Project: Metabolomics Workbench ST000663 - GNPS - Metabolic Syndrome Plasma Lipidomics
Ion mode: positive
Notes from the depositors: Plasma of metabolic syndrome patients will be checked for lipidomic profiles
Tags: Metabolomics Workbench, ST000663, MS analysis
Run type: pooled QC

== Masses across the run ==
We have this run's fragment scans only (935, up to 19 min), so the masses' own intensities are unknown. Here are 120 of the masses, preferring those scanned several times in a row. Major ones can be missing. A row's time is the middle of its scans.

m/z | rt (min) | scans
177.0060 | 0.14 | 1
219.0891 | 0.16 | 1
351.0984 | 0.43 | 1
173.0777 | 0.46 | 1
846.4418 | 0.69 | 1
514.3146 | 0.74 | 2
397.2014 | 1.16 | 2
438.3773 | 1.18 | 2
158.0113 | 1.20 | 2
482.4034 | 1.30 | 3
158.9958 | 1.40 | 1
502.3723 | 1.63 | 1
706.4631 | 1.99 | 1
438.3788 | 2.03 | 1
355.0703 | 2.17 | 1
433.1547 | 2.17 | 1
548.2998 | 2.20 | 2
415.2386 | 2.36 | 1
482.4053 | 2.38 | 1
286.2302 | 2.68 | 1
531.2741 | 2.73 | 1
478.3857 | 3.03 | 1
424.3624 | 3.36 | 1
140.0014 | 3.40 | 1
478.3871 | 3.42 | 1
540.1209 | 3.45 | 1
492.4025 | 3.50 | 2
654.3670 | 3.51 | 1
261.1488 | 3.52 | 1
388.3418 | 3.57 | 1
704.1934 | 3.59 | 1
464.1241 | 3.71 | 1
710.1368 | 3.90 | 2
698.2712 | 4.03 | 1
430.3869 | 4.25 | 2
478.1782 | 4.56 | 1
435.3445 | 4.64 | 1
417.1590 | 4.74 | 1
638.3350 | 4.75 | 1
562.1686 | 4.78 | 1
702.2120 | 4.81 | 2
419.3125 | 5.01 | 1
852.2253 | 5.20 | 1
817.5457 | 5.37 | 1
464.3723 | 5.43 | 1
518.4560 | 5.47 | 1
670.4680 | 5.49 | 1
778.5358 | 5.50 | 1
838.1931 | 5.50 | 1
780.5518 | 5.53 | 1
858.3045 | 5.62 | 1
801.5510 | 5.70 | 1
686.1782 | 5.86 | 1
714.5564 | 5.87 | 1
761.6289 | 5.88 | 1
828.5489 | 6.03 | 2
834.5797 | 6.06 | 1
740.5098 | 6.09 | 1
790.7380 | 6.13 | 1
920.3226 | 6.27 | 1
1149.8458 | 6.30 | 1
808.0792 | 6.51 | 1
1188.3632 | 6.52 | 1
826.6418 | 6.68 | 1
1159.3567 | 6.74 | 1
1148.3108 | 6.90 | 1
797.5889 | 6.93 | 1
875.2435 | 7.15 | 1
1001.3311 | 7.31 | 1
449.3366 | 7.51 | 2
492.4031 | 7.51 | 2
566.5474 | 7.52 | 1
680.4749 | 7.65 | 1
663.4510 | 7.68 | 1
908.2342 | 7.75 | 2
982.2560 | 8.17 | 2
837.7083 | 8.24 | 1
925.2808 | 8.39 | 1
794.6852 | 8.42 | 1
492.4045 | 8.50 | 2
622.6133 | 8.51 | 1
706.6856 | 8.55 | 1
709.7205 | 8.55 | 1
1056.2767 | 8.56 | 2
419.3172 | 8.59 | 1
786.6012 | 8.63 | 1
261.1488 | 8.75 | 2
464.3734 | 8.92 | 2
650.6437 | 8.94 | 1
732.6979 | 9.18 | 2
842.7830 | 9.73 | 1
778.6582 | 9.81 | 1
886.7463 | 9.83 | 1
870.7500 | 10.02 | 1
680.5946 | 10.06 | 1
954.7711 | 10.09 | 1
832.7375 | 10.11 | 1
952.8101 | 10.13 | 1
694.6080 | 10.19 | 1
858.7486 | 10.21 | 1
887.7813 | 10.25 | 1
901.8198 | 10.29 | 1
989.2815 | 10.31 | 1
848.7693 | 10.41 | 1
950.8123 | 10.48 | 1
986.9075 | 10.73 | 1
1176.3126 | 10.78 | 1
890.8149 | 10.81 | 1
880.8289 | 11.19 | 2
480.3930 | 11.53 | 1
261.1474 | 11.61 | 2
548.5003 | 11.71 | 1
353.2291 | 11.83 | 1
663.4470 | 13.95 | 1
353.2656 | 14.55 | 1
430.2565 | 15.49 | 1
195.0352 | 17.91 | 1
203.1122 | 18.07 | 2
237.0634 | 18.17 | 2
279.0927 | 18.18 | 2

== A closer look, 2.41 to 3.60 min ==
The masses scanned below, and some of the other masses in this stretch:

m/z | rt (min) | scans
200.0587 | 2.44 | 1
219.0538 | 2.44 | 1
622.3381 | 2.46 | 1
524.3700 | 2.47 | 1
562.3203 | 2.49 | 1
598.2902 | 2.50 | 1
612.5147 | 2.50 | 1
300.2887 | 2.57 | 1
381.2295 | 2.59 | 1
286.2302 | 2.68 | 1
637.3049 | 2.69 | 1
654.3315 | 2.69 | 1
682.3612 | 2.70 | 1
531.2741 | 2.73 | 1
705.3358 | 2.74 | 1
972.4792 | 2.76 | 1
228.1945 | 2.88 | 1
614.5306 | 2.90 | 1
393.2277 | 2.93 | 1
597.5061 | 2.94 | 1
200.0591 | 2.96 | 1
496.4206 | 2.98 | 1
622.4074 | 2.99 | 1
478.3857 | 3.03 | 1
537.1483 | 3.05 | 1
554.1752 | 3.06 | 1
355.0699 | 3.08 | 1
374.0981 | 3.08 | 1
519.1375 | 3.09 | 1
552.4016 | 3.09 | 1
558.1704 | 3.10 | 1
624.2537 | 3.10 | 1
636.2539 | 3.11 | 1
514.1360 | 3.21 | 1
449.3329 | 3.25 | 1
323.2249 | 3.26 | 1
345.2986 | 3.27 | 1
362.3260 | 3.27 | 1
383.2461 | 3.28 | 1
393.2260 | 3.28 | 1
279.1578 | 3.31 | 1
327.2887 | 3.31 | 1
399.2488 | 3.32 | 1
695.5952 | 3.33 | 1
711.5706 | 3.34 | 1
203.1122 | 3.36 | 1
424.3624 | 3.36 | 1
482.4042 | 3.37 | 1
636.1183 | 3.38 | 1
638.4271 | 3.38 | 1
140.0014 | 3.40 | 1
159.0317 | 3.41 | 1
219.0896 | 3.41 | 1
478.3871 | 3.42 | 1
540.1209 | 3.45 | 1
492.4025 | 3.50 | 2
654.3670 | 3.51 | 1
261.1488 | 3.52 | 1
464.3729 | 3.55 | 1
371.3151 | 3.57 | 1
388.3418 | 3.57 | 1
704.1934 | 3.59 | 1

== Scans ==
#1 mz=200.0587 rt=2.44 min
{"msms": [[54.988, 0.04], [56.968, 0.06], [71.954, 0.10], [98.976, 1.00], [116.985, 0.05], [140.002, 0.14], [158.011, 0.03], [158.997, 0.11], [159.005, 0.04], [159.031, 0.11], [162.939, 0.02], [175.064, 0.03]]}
Probably not a sample metabolite as such: calcium adduct ion, CaC7H14NO3+. (p = 0.58)

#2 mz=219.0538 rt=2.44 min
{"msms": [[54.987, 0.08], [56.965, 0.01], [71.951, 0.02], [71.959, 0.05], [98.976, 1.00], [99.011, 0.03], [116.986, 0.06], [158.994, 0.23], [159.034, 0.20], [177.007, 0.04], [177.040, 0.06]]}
Reads as metal adduct ion. (p = 0.60)

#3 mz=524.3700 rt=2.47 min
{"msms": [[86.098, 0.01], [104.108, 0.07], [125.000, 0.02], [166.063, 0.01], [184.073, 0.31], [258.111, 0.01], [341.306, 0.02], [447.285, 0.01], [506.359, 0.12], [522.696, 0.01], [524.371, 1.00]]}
Lipid: LPC 18:0 (C26H54NO7P, [M+H]+).
Annotated peaks: 104.108 C5H14NO+ | 125.000 C2H6O4P+ | 184.073 C5H15NO4P+ | 341.306 C21H41O3+ (C5H14NO4P lost) | 506.359 C26H53NO6P+ (H2O lost) | 524.371 C26H55NO7P+ (precursor)

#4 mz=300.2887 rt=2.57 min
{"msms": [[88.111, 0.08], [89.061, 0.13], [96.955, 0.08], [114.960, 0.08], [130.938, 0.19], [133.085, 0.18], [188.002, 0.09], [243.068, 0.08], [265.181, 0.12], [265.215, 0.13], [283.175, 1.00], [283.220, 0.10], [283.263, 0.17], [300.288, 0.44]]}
Composition C18H38NO2+; not identified further. Much of the strong signal is not assigned to this ion.

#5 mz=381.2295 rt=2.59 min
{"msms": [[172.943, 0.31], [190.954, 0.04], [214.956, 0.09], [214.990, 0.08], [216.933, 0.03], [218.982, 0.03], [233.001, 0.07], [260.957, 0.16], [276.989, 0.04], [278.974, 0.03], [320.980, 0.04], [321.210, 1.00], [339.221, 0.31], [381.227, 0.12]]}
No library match. No confident formula. Losses from the precursor: C2H2O to 339.221, C2H4O2 to 321.210.

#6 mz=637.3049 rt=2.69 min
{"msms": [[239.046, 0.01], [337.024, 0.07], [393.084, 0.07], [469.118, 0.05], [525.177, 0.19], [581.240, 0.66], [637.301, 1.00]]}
Best ion formula, uncertain: C33H51O8P2+. This ion alone may not settle the call. (p = 0.64).
Annotated peaks: 393.084 C15H23O8P2+ | 469.118 C21H27O8P2+ (C12H24 lost) | 525.177 C25H35O8P2+ (C8H16 lost) | 581.240 C29H43O8P2+ (C4H8 lost) | 637.301 C33H51O8P2+ (precursor)

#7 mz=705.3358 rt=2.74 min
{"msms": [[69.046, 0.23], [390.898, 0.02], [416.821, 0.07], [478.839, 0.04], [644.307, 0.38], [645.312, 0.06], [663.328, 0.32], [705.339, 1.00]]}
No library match. No confident formula. Losses from the precursor: C2H2O to 663.328. By mass alone: 69.046 C3H5N2+.

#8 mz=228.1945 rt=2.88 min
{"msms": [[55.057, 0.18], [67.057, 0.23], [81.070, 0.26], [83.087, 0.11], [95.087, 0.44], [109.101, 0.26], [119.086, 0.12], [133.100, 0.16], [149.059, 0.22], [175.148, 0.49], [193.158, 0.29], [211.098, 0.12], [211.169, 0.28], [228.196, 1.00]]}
Composition C13H26NO2+; not identified further. (p = 1.00). Likely class: Fatty Acyls.
Annotated peaks: 81.070 C6H9+ (C7H17NO2 lost) | 95.087 C7H11+ (C6H15NO2 lost) | 109.101 C8H13+ (C5H13NO2 lost) | 119.086 C9H11+ | 133.100 C10H13+ | 175.148 C13H19+ (2 H2O + NH3 lost) | 193.158 C13H21O+ (H2O + NH3 lost) | 211.169 C13H23O2+ (NH3 lost) | 228.196 C13H26NO2+ (precursor)

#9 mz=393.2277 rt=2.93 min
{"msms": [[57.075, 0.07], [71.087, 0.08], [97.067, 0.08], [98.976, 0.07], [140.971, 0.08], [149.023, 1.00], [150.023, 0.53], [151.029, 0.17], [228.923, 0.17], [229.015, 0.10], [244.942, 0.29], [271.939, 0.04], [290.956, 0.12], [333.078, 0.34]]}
Composition C22H33O6+; not identified further. A better scan would help confirm this.

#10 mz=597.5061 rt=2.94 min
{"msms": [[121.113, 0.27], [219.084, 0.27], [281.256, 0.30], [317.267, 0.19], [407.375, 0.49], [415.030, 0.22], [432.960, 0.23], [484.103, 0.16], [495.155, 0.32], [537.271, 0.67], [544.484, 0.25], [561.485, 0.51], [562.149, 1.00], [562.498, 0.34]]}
Best ion formula, uncertain: C36H69O6+.

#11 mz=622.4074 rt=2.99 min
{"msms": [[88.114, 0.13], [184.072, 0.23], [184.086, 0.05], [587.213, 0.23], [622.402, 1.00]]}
Best ion formula, uncertain: C31H61NO9P+.

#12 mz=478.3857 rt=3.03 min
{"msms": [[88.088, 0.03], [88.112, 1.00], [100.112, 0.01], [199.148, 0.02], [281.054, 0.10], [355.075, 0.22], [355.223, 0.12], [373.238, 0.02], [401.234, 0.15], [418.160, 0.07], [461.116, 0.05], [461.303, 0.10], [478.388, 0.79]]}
Composition C29H52NO4+; not identified further. A better scan would help confirm this. (p = 0.95).
Annotated peaks: 88.112 C5H14N+ | 478.388 C29H52NO4+ (precursor)

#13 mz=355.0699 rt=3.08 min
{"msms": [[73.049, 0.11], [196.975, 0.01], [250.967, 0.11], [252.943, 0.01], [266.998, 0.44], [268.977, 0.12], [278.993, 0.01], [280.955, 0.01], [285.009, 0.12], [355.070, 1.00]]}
Reads as siloxane background ion. (p = 0.95)

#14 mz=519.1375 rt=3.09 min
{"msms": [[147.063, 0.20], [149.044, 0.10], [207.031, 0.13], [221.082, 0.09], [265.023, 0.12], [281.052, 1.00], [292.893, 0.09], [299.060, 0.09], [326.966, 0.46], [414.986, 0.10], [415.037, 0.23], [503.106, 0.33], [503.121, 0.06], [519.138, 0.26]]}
Reads as siloxane background ion. (p = 0.95)

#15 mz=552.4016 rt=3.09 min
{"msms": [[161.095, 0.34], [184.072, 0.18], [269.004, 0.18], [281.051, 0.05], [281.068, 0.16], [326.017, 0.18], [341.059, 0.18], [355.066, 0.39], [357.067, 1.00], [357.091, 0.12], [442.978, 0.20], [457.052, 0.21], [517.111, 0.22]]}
Composition C28H59NO7P+; not identified further. A better scan would help confirm this. Much of the strong signal is not assigned to this ion.

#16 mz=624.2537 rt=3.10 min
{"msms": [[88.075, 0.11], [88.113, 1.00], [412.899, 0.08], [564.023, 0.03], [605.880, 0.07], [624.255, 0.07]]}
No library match. No confident formula. By mass alone: 88.113 C5H14N+, 88.075 C4H10NO+.

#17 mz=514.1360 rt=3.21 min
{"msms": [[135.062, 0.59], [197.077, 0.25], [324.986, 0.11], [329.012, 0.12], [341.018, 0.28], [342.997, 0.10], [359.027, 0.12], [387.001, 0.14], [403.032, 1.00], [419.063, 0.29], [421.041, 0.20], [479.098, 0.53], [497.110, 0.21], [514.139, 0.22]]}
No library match. No confident formula. Losses from the precursor: NH3 to 497.110, H2O + NH3 to 479.098.

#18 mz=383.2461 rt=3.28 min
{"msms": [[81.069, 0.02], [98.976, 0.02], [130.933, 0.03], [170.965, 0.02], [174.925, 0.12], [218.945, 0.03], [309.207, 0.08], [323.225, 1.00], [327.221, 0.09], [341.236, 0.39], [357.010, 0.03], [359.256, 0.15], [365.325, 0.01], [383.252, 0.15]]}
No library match. No confident formula. Losses from the precursor: C2H2O to 341.236, C2H4O2 to 323.225.

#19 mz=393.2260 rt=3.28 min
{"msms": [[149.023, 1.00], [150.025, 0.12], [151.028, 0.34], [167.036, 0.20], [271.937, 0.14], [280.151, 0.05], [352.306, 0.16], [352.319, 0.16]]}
Best ion formula, uncertain: C22H33O6+.

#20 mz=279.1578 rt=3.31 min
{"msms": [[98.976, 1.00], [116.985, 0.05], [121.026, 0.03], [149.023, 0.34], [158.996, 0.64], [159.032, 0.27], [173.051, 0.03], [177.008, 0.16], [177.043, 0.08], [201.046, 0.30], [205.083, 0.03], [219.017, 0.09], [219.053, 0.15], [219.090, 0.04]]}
Probably not a sample metabolite as such: calcium adduct ion, CaC10H27N2O4+. (p = 0.73)

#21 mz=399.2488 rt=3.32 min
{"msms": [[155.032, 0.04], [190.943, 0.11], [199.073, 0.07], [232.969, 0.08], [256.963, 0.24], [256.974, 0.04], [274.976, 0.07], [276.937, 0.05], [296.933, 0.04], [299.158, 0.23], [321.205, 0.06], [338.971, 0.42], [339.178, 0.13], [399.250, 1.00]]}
Best ion formula, uncertain: C18H40O7P+.

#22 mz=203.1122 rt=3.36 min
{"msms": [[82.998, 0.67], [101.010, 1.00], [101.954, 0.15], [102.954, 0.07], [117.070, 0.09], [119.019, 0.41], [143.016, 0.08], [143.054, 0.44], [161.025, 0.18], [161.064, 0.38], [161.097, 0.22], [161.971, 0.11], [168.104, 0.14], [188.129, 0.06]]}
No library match. No confident formula. Losses from the precursor: C3H6 to 161.064.

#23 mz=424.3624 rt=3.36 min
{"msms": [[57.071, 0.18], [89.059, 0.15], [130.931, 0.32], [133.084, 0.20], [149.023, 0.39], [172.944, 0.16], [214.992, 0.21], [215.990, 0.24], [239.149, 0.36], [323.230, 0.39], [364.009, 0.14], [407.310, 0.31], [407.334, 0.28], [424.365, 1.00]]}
Best ion formula, uncertain: C22H50NO6+.

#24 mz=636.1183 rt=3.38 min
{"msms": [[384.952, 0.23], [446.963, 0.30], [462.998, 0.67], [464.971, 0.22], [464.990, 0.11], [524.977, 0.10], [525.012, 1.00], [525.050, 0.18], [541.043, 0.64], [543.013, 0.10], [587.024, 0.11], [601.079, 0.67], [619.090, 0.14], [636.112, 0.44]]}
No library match. No confident formula. Losses from the precursor: NH3 to 619.090, H2O + NH3 to 601.079.

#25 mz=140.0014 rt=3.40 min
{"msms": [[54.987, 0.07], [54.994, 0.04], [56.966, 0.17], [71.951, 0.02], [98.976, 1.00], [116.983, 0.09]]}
Reads as inorganic or metal-containing ion. (p = 0.80)

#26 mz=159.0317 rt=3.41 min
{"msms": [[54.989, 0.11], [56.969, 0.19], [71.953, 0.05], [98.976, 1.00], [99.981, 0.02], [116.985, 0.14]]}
Reads as inorganic or metal-containing ion. (p = 0.80)

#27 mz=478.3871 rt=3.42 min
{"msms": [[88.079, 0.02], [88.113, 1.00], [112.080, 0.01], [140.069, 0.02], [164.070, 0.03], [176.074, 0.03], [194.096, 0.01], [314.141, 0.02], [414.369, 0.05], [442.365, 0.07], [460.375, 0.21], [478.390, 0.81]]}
Composition C29H52NO4+; not identified further. (p = 0.98).
Annotated peaks: 88.113 C5H14N+ | 442.365 C29H48NO2+ (2 H2O lost) | 460.375 C29H50NO3+ (H2O lost) | 478.390 C29H52NO4+ (precursor)

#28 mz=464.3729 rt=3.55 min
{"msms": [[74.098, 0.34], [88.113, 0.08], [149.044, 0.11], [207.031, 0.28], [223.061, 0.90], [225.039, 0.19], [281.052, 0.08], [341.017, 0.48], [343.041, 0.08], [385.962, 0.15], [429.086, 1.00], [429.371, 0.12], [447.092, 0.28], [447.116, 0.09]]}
Reads as siloxane background ion. (p = 0.95)

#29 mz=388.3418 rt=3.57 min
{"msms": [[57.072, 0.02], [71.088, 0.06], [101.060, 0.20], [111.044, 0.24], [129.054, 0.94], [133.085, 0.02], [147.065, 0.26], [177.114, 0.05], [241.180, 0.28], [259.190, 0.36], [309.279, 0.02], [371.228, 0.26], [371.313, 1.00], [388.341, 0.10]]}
Composition C22H46NO4+; not identified further. (p = 1.00). Likely class: Fatty Acyls.
Annotated peaks: 101.060 C5H9O2+ | 111.044 C6H7O2+ | 129.054 C6H9O3+ | 147.065 C6H11O4+ | 259.190 C14H27O4+ (C8H19N lost) | 371.313 C22H43O4+ (NH3 lost) | 388.341 C22H46NO4+ (precursor)

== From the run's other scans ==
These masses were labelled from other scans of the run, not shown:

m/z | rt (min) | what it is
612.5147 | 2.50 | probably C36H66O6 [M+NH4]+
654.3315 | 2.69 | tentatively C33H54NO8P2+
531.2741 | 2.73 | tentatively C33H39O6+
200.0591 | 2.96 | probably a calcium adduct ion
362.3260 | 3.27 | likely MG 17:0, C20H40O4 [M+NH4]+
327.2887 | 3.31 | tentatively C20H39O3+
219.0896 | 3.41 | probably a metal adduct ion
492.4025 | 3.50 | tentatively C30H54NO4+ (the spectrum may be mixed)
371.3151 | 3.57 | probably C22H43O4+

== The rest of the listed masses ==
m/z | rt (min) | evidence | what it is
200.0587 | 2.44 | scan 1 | probably a calcium adduct ion
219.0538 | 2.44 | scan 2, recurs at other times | probably a metal adduct ion (perhaps background, or a peak's tail)
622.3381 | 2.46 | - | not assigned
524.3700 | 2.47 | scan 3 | LPC 18:0, C26H54NO7P [M+H]+
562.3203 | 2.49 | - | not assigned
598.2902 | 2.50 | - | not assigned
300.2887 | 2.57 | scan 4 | probably C18H38NO2+ (the spectrum may be mixed)
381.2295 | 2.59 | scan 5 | not assigned
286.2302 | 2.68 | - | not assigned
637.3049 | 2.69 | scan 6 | tentatively C33H51O8P2+
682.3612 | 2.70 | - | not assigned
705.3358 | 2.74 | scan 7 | not assigned
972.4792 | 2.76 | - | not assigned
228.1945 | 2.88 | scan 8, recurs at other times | C13H26NO2+ (perhaps background, or a peak's tail)
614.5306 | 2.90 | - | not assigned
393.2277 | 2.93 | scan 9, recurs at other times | probably C22H33O6+ (perhaps background, or a peak's tail)
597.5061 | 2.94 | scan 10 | tentatively C36H69O6+
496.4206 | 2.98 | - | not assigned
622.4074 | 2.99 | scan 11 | tentatively C31H61NO9P+
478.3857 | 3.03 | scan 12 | probably C29H52NO4+
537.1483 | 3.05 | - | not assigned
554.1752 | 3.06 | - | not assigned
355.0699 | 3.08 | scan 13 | probably a siloxane background ion
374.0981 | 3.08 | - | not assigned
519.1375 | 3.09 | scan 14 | probably a siloxane background ion
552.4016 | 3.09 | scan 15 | probably C28H59NO7P+ (the spectrum may be mixed)
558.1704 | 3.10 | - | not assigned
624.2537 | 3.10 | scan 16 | not assigned
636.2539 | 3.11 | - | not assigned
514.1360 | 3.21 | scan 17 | not assigned
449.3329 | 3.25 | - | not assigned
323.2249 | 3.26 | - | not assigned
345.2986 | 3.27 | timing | probably [M+H]+ of the molecule that gives 362.3260 (likely MG 17:0)
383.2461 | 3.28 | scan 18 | not assigned
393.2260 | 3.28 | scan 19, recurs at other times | tentatively C22H33O6+ (perhaps background, or a peak's tail)
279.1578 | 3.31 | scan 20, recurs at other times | probably a calcium adduct ion (perhaps background, or a peak's tail)
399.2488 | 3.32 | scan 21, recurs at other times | tentatively C18H40O7P+ (perhaps background, or a peak's tail)
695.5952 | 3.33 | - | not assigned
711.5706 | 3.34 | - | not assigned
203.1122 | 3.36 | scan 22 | not assigned
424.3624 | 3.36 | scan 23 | tentatively C22H50NO6+
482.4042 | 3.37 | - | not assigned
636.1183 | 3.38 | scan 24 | not assigned
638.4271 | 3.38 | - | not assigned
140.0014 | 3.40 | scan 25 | probably an inorganic or metal-containing ion
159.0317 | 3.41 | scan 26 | probably an inorganic or metal-containing ion
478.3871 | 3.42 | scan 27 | C29H52NO4+
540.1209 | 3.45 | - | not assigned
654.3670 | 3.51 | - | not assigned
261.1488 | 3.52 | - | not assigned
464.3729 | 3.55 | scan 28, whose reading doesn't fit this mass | not assigned
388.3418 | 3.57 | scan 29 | C22H46NO4+
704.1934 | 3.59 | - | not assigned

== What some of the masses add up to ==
- At 3.27 min, 2 masses probably come from one molecule, likely MG 17:0 (C20H40O4): 362.3260 [M+NH4]+ and 345.2986 [M+H]+.